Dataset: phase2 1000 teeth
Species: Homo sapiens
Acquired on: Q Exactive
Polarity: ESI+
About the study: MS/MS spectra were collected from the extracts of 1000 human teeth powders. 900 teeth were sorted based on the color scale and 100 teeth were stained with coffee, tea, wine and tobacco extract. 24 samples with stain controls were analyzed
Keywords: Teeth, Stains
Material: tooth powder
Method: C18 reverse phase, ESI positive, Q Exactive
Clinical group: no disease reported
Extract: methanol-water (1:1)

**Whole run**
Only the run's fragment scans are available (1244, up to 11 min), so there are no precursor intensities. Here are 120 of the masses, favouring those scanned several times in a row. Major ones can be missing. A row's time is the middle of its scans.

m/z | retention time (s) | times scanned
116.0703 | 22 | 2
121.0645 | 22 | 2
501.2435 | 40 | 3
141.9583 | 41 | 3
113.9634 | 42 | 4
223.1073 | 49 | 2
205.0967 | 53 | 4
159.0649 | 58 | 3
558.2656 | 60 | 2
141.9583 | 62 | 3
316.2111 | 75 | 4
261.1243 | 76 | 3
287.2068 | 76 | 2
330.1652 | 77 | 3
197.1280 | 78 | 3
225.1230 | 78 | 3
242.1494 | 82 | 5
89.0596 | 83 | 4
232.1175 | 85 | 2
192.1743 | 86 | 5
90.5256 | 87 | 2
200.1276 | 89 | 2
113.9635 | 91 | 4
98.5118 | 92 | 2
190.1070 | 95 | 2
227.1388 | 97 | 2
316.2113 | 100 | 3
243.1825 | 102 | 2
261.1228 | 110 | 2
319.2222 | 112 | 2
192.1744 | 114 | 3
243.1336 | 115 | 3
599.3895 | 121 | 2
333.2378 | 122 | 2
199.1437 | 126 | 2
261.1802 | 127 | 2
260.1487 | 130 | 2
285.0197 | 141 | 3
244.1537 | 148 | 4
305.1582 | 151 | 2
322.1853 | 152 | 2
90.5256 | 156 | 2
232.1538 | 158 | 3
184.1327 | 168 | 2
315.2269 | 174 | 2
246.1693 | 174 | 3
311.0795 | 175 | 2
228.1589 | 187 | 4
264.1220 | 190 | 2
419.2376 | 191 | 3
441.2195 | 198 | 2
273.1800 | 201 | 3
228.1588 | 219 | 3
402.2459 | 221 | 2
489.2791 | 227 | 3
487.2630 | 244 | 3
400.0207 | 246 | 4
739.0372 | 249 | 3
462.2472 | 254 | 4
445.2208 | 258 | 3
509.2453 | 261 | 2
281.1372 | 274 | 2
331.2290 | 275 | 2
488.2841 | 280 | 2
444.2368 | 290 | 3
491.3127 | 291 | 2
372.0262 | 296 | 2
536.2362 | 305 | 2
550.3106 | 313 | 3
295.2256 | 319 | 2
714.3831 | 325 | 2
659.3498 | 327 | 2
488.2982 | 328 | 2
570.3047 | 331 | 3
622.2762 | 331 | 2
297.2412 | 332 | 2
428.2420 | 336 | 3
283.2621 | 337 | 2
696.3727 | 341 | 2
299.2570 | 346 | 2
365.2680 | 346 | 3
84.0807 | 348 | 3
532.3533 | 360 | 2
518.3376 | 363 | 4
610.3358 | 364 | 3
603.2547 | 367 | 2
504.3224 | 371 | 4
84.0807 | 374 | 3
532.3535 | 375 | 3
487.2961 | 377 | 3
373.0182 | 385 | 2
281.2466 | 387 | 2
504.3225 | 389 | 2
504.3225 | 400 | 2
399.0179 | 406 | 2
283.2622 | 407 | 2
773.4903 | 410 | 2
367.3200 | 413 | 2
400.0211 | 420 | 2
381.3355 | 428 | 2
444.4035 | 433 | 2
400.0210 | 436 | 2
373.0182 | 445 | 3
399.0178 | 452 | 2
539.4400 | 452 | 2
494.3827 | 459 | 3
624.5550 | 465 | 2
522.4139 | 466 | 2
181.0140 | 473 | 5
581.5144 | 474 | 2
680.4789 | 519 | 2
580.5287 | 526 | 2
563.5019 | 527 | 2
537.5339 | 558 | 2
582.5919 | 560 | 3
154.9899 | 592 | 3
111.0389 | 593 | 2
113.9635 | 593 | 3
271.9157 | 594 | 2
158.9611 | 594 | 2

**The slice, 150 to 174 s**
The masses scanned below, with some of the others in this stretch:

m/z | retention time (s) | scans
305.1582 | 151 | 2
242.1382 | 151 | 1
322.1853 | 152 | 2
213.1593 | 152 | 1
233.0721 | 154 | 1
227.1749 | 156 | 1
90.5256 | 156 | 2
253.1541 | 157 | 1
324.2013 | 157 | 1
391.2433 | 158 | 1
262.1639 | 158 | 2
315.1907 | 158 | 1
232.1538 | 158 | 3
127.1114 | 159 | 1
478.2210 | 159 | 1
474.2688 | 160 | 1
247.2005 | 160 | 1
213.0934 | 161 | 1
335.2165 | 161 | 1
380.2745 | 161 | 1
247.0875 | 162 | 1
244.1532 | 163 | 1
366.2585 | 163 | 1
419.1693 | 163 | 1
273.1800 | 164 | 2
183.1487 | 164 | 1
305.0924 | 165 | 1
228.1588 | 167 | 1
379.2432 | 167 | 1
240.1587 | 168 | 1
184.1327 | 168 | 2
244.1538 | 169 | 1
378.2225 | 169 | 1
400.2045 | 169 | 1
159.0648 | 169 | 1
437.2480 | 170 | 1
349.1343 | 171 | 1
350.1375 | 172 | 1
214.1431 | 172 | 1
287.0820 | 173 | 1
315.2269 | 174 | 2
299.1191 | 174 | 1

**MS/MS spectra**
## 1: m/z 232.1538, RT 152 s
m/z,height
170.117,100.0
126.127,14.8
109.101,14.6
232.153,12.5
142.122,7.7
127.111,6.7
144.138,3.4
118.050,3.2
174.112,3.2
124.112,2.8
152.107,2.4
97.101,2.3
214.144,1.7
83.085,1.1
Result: Composition C11H22NO4+; not identified further. (p = 1.00).
Peaks:
232.153 C11H22NO4+ (precursor)
170.117 C9H16NO2+ loss of C2H6O2
142.122 C8H16NO+ loss of C3H6O3
127.111 C8H15O+
126.127 C8H16N+
109.101 C8H13+

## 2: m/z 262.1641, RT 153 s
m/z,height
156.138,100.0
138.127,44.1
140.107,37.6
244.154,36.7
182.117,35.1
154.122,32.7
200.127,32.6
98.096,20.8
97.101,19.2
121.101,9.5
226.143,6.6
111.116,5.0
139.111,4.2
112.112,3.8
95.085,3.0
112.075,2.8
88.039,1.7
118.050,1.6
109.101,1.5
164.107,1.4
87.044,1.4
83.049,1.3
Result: Composition C12H24NO5+; not identified further. (p = 1.00).
Peaks:
244.154 C12H22NO4+ loss of H2O
226.143 C12H20NO3+ loss of 2 H2O
200.127 C10H18NO3+ loss of C2H6O2
182.117 C10H16NO2+
156.138 C9H18NO+
154.122 C9H16NO+
140.107 C8H14NO+
139.111 C9H15O+
138.127 C9H16N+
121.101 C9H13+
111.116 C8H15+
98.096 C6H12N+
97.101 C7H13+

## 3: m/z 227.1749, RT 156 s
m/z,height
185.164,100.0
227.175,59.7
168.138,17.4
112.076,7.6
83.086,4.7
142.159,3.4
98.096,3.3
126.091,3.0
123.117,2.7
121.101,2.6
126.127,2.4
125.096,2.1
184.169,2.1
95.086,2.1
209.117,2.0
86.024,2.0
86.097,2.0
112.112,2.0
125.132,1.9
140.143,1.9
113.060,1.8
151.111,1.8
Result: Ion C12H23N2O2+, likely [M+H]+ of C12H22N2O2; structure open. (p = 0.91).
Peaks:
227.175 C12H23N2O2+ (precursor)
185.164 C10H21N2O+ loss of C2H2O
168.138 C10H18NO+ loss of C2H5NO
112.076 C6H10NO+
83.086 C6H11+

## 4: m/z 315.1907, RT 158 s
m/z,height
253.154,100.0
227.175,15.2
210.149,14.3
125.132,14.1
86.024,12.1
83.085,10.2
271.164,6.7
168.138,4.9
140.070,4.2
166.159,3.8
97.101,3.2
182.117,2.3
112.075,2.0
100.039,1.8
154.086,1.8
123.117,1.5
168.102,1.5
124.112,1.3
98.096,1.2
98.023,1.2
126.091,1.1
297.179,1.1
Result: Ion C15H27N2O5+, likely [M+H]+ of C15H26N2O5; structure open. (p = 0.98).
Peaks:
271.164 C13H23N2O4+ loss of C2H4O
253.154 C13H21N2O3+ loss of C2H6O2
227.175 C12H23N2O2+ loss of C3H4O3
210.149 C12H20NO2+
168.138 C10H18NO+
140.070 C7H10NO2+
125.132 C9H17+
86.024 C3H4NO2+
83.085 C6H11+

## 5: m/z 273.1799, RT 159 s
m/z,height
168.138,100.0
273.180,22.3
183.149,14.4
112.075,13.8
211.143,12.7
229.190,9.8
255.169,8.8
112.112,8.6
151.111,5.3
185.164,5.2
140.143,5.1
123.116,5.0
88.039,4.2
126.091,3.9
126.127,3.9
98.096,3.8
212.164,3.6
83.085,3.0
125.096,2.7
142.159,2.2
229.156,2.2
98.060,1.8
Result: Composition C13H25N2O4+; not identified further. (p = 1.00).
Peaks:
273.180 C13H25N2O4+ (precursor)
255.169 C13H23N2O3+ loss of H2O
229.190 C12H25N2O2+ loss of CO2
211.143 C11H19N2O2+ loss of C2H6O2
185.164 C10H21N2O+ loss of C3H4O3
183.149 C10H19N2O+ loss of C3H6O3
168.138 C10H18NO+
151.111 C10H15O+
140.143 C9H18N+
123.116 C9H15+
112.112 C7H14N+
112.075 C6H10NO+
88.039 C3H6NO2+

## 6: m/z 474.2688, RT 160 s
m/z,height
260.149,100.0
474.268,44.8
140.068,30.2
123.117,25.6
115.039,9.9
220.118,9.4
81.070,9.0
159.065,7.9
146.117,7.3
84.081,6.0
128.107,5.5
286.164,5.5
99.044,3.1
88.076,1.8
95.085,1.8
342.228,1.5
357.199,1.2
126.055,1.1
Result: Ion C23H40NO9+, likely [M+H]+ of C23H39NO9; structure open. (p = 0.93). Likely class: Carboxylic acids and derivatives.
Peaks:
474.268 C23H40NO9+ (precursor)
286.164 C14H24NO5+
260.149 C12H22NO5+
220.118 C9H18NO5+
159.065 C7H11O4+
146.117 C7H16NO2+
128.107 C7H14NO+
123.117 C9H15+
115.039 C5H7O3+
84.081 C5H10N+
81.070 C6H9+
Ranked candidates for C23H39NO9 [M+H]+:
COC(=O)CCC(=O)OCCOCCN1C(C)(C)CC(OC(=O)CCC(=O)OC)CC1(C)C (in silico): 0.22
not listed: 0.78

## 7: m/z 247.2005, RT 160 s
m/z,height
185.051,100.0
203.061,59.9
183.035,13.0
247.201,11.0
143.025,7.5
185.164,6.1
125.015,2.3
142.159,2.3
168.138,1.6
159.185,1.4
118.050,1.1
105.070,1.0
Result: Composition C12H27N2O3+; not identified further. This scan alone may not settle the call. Much of the strong signal is not assigned to this ion.

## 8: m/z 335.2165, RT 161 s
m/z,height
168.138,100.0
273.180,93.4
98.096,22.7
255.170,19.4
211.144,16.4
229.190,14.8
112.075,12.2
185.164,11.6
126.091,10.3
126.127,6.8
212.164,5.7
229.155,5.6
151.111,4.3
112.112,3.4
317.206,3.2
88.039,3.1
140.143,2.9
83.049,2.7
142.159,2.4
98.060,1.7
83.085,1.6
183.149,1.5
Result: Ion C15H31N2O6+, likely [M+H]+ of C15H30N2O6; structure open. (p = 1.00). Likely class: Carboxylic acids and derivatives.
Peaks:
273.180 C13H25N2O4+ loss of C2H6O2
255.170 C13H23N2O3+
229.190 C12H25N2O2+
229.155 C11H21N2O3+
212.164 C12H22NO2+
185.164 C10H21N2O+
168.138 C10H18NO+
151.111 C10H15O+
126.127 C8H16N+
126.091 C7H12NO+
112.075 C6H10NO+
98.096 C6H12N+
Ranked candidates for C15H30N2O6 [M+H]+:
CC(CCNC(=O)OCCO)CC(C)(C)CNC(=O)OCCO: 0.19
CC(CNC(=O)OCCO)CC(C)(C)CCNC(=O)OCCO: 0.11
O=C(NCCCCCCCCCNC(=O)OCCO)OCCO (in silico): 0.04
not listed: 0.66

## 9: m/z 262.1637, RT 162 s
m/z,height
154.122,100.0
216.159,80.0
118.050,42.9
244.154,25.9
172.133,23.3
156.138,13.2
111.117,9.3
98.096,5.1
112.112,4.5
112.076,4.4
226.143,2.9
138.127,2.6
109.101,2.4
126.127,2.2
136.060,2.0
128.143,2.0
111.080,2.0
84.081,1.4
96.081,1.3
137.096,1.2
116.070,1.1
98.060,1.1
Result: Ion C12H24NO5+, likely [M+H]+ of C12H23NO5; structure open. (p = 0.86).
Peaks:
244.154 C12H22NO4+ loss of H2O
216.159 C11H22NO3+ loss of CH2O2
172.133 C9H18NO2+ loss of C3H6O3
156.138 C9H18NO+
154.122 C9H16NO+
118.050 C4H8NO3+
112.112 C7H14N+
112.076 C6H10NO+
111.117 C8H15+
98.096 C6H12N+

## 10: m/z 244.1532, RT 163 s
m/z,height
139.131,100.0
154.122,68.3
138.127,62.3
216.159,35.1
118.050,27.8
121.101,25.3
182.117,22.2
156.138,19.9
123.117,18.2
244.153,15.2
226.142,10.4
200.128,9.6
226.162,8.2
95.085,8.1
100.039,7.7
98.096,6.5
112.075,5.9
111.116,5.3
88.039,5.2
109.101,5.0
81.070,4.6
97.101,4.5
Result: Elutes with scan 9, and the two masses fit one molecule, C12H23NO5, as [M+H]+ there and [M+H-H2O]+ here. The ion is then C12H22NO4+.
Peaks:
244.153 C12H22NO4+ (precursor)
226.142 C12H20NO3+ loss of H2O
216.159 C11H22NO3+ loss of CO
200.128 C10H18NO3+ loss of C2H4O
182.117 C10H16NO2+ loss of C2H6O2
156.138 C9H18NO+ loss of C3H4O3
154.122 C9H16NO+ loss of C3H6O3
138.127 C9H16N+
123.117 C9H15+
121.101 C9H13+
118.050 C4H8NO3+
112.075 C6H10NO+
111.116 C8H15+
109.101 C8H13+
100.039 C4H6NO2+
98.096 C6H12N+
97.101 C7H13+
95.085 C7H11+
88.039 C3H6NO2+
81.070 C6H9+

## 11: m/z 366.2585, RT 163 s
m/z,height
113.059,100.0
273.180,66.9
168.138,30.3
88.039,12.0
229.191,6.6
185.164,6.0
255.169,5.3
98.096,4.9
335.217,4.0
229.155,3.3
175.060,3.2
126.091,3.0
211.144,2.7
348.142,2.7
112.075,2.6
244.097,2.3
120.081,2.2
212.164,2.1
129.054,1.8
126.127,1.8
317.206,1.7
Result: Ranked ion formulas (unconfirmed): C16H36N3O6+, score 0.31. By mass alone: 168.138 C10H18NO+, 113.059 C6H9O2+, 88.039 C3H6NO2+.

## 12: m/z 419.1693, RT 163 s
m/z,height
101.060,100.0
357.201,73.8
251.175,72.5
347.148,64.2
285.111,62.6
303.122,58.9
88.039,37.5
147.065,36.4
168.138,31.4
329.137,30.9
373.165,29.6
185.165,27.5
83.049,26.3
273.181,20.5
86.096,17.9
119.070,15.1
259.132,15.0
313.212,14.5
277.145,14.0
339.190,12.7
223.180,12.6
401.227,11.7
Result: Mass differences fit CH2O2 to 373.165. By mass alone: 168.138 C10H18NO+, 147.065 C6H11O4+, 119.070 C5H11O3+, 101.060 C5H9O2+, 88.039 C3H6NO2+, 86.096 C5H12N+, 83.049 C5H7O+.

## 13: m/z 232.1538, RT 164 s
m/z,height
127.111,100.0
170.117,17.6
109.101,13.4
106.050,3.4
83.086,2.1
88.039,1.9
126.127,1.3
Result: Composition C11H22NO4+; not identified further. (p = 0.99). Likely class: Carboxylic acids and derivatives.
Peaks:
170.117 C9H16NO2+ loss of C2H6O2
127.111 C8H15O+
109.101 C8H13+

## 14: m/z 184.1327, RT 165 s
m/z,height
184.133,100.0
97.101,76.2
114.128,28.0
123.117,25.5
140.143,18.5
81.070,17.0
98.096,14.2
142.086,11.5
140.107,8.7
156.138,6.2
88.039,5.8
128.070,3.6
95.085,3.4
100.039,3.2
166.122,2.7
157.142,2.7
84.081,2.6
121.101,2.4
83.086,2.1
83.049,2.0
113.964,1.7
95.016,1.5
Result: Composition C10H18NO2+; not identified further. (p = 1.00).
Peaks:
184.133 C10H18NO2+ (precursor)
156.138 C9H18NO+ loss of CO
142.086 C7H12NO2+ loss of C3H6
140.143 C9H18N+ loss of CO2
140.107 C8H14NO+ loss of C2H4O
128.070 C6H10NO2+ loss of C4H8
123.117 C9H15+ loss of CH3NO2
114.128 C7H16N+ loss of C3H2O2
100.039 C4H6NO2+ loss of C6H12
98.096 C6H12N+ loss of C4H6O2
97.101 C7H13+ loss of C3H5NO2
95.085 C7H11+ loss of C3H7NO2
88.039 C3H6NO2+ loss of C7H12
81.070 C6H9+

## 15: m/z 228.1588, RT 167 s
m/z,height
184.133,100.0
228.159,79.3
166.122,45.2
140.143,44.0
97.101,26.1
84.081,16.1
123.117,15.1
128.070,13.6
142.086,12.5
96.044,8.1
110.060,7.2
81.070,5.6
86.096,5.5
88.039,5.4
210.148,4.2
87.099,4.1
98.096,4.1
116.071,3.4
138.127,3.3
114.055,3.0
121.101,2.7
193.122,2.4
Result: Composition C12H22NO3+; not identified further. (p = 0.99).
Peaks:
228.159 C12H22NO3+ (precursor)
210.148 C12H20NO2+ loss of H2O
184.133 C10H18NO2+ loss of C2H4O
166.122 C10H16NO+ loss of C2H6O2
142.086 C7H12NO2+ loss of C5H10O
140.143 C9H18N+ loss of C3H4O3
128.070 C6H10NO2+
123.117 C9H15+
110.060 C6H8NO+
98.096 C6H12N+
97.101 C7H13+
96.044 C5H6NO+
88.039 C3H6NO2+
86.096 C5H12N+
84.081 C5H10N+
81.070 C6H9+

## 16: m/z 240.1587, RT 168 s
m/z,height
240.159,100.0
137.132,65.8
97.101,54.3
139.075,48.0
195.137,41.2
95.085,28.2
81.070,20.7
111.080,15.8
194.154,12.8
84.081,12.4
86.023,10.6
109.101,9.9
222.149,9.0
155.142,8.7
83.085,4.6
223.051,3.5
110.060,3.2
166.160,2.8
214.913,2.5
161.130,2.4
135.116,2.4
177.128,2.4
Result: Ion C13H22NO3+, likely [M+H]+ of C13H21NO3; structure open. (p = 0.70).
Peaks:
240.159 C13H22NO3+ (precursor)
222.149 C13H20NO2+ loss of H2O
195.137 C12H19O2+ loss of CH3NO
194.154 C12H20NO+ loss of CH2O2
155.142 C10H19O+ loss of C3H3NO2
139.075 C8H11O2+
137.132 C10H17+
111.080 C7H11O+
110.060 C6H8NO+
109.101 C8H13+
97.101 C7H13+
95.085 C7H11+
86.023 C3H4NO2+
84.081 C5H10N+
83.085 C6H11+
81.070 C6H9+

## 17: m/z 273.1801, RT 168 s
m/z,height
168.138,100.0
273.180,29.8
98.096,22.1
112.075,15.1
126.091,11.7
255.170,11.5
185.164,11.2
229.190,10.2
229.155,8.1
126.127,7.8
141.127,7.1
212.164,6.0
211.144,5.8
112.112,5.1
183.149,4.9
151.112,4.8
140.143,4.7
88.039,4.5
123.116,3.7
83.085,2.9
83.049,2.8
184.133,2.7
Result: Composition C13H25N2O4+; not identified further. (p = 1.00).
Peaks:
273.180 C13H25N2O4+ (precursor)
255.170 C13H23N2O3+ loss of H2O
229.190 C12H25N2O2+ loss of CO2
229.155 C11H21N2O3+ loss of C2H4O
212.164 C12H22NO2+ loss of CH3NO2
211.144 C11H19N2O2+ loss of C2H6O2
185.164 C10H21N2O+ loss of C3H4O3
183.149 C10H19N2O+ loss of C3H6O3
168.138 C10H18NO+
151.112 C10H15O+
141.127 C9H17O+
140.143 C9H18N+
126.127 C8H16N+
126.091 C7H12NO+
112.112 C7H14N+
112.075 C6H10NO+
98.096 C6H12N+
88.039 C3H6NO2+

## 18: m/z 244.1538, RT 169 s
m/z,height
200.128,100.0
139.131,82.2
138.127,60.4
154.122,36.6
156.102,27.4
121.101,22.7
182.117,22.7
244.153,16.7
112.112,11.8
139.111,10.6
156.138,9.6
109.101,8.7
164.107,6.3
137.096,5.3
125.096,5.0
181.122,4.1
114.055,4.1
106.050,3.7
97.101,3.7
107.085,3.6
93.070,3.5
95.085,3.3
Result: Composition C12H22NO4+; not identified further. (p = 1.00).
Peaks:
244.153 C12H22NO4+ (precursor)
200.128 C10H18NO3+ loss of C2H4O
182.117 C10H16NO2+ loss of C2H6O2
181.122 C11H17O2+ loss of CH5NO2
164.107 C10H14NO+
156.138 C9H18NO+ loss of C3H4O3
156.102 C8H14NO2+ loss of C4H8O2
154.122 C9H16NO+ loss of C3H6O3
139.111 C9H15O+
138.127 C9H16N+
137.096 C9H13O+
125.096 C8H13O+
121.101 C9H13+
114.055 C5H8NO2+
112.112 C7H14N+
109.101 C8H13+

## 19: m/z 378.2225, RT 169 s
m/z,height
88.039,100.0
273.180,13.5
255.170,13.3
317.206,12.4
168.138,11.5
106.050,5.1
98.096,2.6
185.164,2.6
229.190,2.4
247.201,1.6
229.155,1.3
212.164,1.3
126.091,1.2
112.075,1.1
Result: Ion C16H32N3O7+, likely [M+H]+ of C16H31N3O7; structure open. (p = 0.75). Likely class: Carboxylic acids and derivatives.
Peaks:
317.206 C15H29N2O5+ loss of CH3NO2
273.180 C13H25N2O4+
255.170 C13H23N2O3+
168.138 C10H18NO+
106.050 C3H8NO3+
88.039 C3H6NO2+

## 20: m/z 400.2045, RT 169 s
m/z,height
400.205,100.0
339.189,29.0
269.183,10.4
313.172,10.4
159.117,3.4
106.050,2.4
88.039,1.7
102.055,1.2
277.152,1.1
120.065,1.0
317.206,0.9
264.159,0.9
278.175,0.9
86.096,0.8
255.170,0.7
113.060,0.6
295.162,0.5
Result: Elutes with scan 19, and the two masses fit one molecule, C16H31N3O7, as [M+H]+ there and [M+Na]+ here. That would make the ion C16H31N3NaO7+.
Peaks:
400.205 C16H31N3NaO7+ (precursor)
339.189 C15H28N2NaO5+ loss of CH3NO2
313.172 C13H26N2NaO5+ loss of C3H5NO2
269.183 C12H26N2NaO3+
159.117 C12H15+
106.050 C3H8NO3+
102.055 C4H8NO2+
88.039 C3H6NO2+

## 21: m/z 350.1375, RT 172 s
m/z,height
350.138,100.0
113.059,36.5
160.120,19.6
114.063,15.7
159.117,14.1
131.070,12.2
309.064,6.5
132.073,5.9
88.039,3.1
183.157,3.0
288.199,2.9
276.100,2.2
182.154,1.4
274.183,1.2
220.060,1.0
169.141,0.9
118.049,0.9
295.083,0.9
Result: By mass alone: 159.117 C12H15+, 131.070 C6H11O3+, 113.059 C6H9O2+, 88.039 C3H6NO2+.

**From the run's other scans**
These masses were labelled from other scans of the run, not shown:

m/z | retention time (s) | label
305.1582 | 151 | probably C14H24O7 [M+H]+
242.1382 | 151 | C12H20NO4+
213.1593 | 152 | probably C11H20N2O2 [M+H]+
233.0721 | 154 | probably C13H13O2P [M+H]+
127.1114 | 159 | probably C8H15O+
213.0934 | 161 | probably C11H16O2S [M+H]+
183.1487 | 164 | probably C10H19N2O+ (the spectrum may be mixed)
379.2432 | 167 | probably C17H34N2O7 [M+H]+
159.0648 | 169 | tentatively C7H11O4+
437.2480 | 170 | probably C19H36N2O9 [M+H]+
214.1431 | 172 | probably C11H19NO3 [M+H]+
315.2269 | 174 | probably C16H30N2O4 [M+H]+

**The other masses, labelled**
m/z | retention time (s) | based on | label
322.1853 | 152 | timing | probably [M+NH4]+ of the molecule that gives 305.1582 (C14H24O7)
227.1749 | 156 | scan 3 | probably C12H22N2O2 [M+H]+
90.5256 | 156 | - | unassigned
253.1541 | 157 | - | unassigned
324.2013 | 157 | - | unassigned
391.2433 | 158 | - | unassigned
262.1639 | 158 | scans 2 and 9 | probably C12H23NO5 [M+H]+
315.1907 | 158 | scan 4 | probably C15H26N2O5 [M+H]+
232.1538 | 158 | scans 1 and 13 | C11H22NO4+
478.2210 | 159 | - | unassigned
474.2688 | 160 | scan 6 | probably C23H39NO9 [M+H]+
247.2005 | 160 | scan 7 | probably C12H27N2O3+ (the spectrum may be mixed)
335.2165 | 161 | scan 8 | probably C15H30N2O6 [M+H]+
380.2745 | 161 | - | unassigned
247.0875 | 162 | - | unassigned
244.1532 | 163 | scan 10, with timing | probably [M+H-H2O]+ of the molecule that gives 262.1639 (C12H23NO5)
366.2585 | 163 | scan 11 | unassigned
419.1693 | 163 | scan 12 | unassigned
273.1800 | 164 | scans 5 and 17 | C13H25N2O4+
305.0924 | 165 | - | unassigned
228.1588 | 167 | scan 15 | C12H22NO3+
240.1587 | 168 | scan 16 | probably C13H21NO3 [M+H]+
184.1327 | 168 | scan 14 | C10H18NO2+
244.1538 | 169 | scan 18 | C12H22NO4+
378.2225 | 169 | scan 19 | probably C16H31N3O7 [M+H]+
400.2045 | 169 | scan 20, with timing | probably [M+Na]+ of the molecule that gives 378.2225 (C16H31N3O7)
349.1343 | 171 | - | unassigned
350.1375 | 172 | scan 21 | unassigned
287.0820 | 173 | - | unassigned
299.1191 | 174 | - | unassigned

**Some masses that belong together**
- At 151 s, 2 masses probably come from one molecule, C14H24O7: 305.1582 [M+H]+ and 322.1853 [M+NH4]+.
- At 158 s, 2 masses probably come from one molecule, C12H23NO5: 262.1639 [M+H]+ and 244.1532 [M+H-H2O]+.
- At 169 s, 2 masses probably come from one molecule, C16H31N3O7: 378.2225 [M+H]+ and 400.2045 [M+Na]+.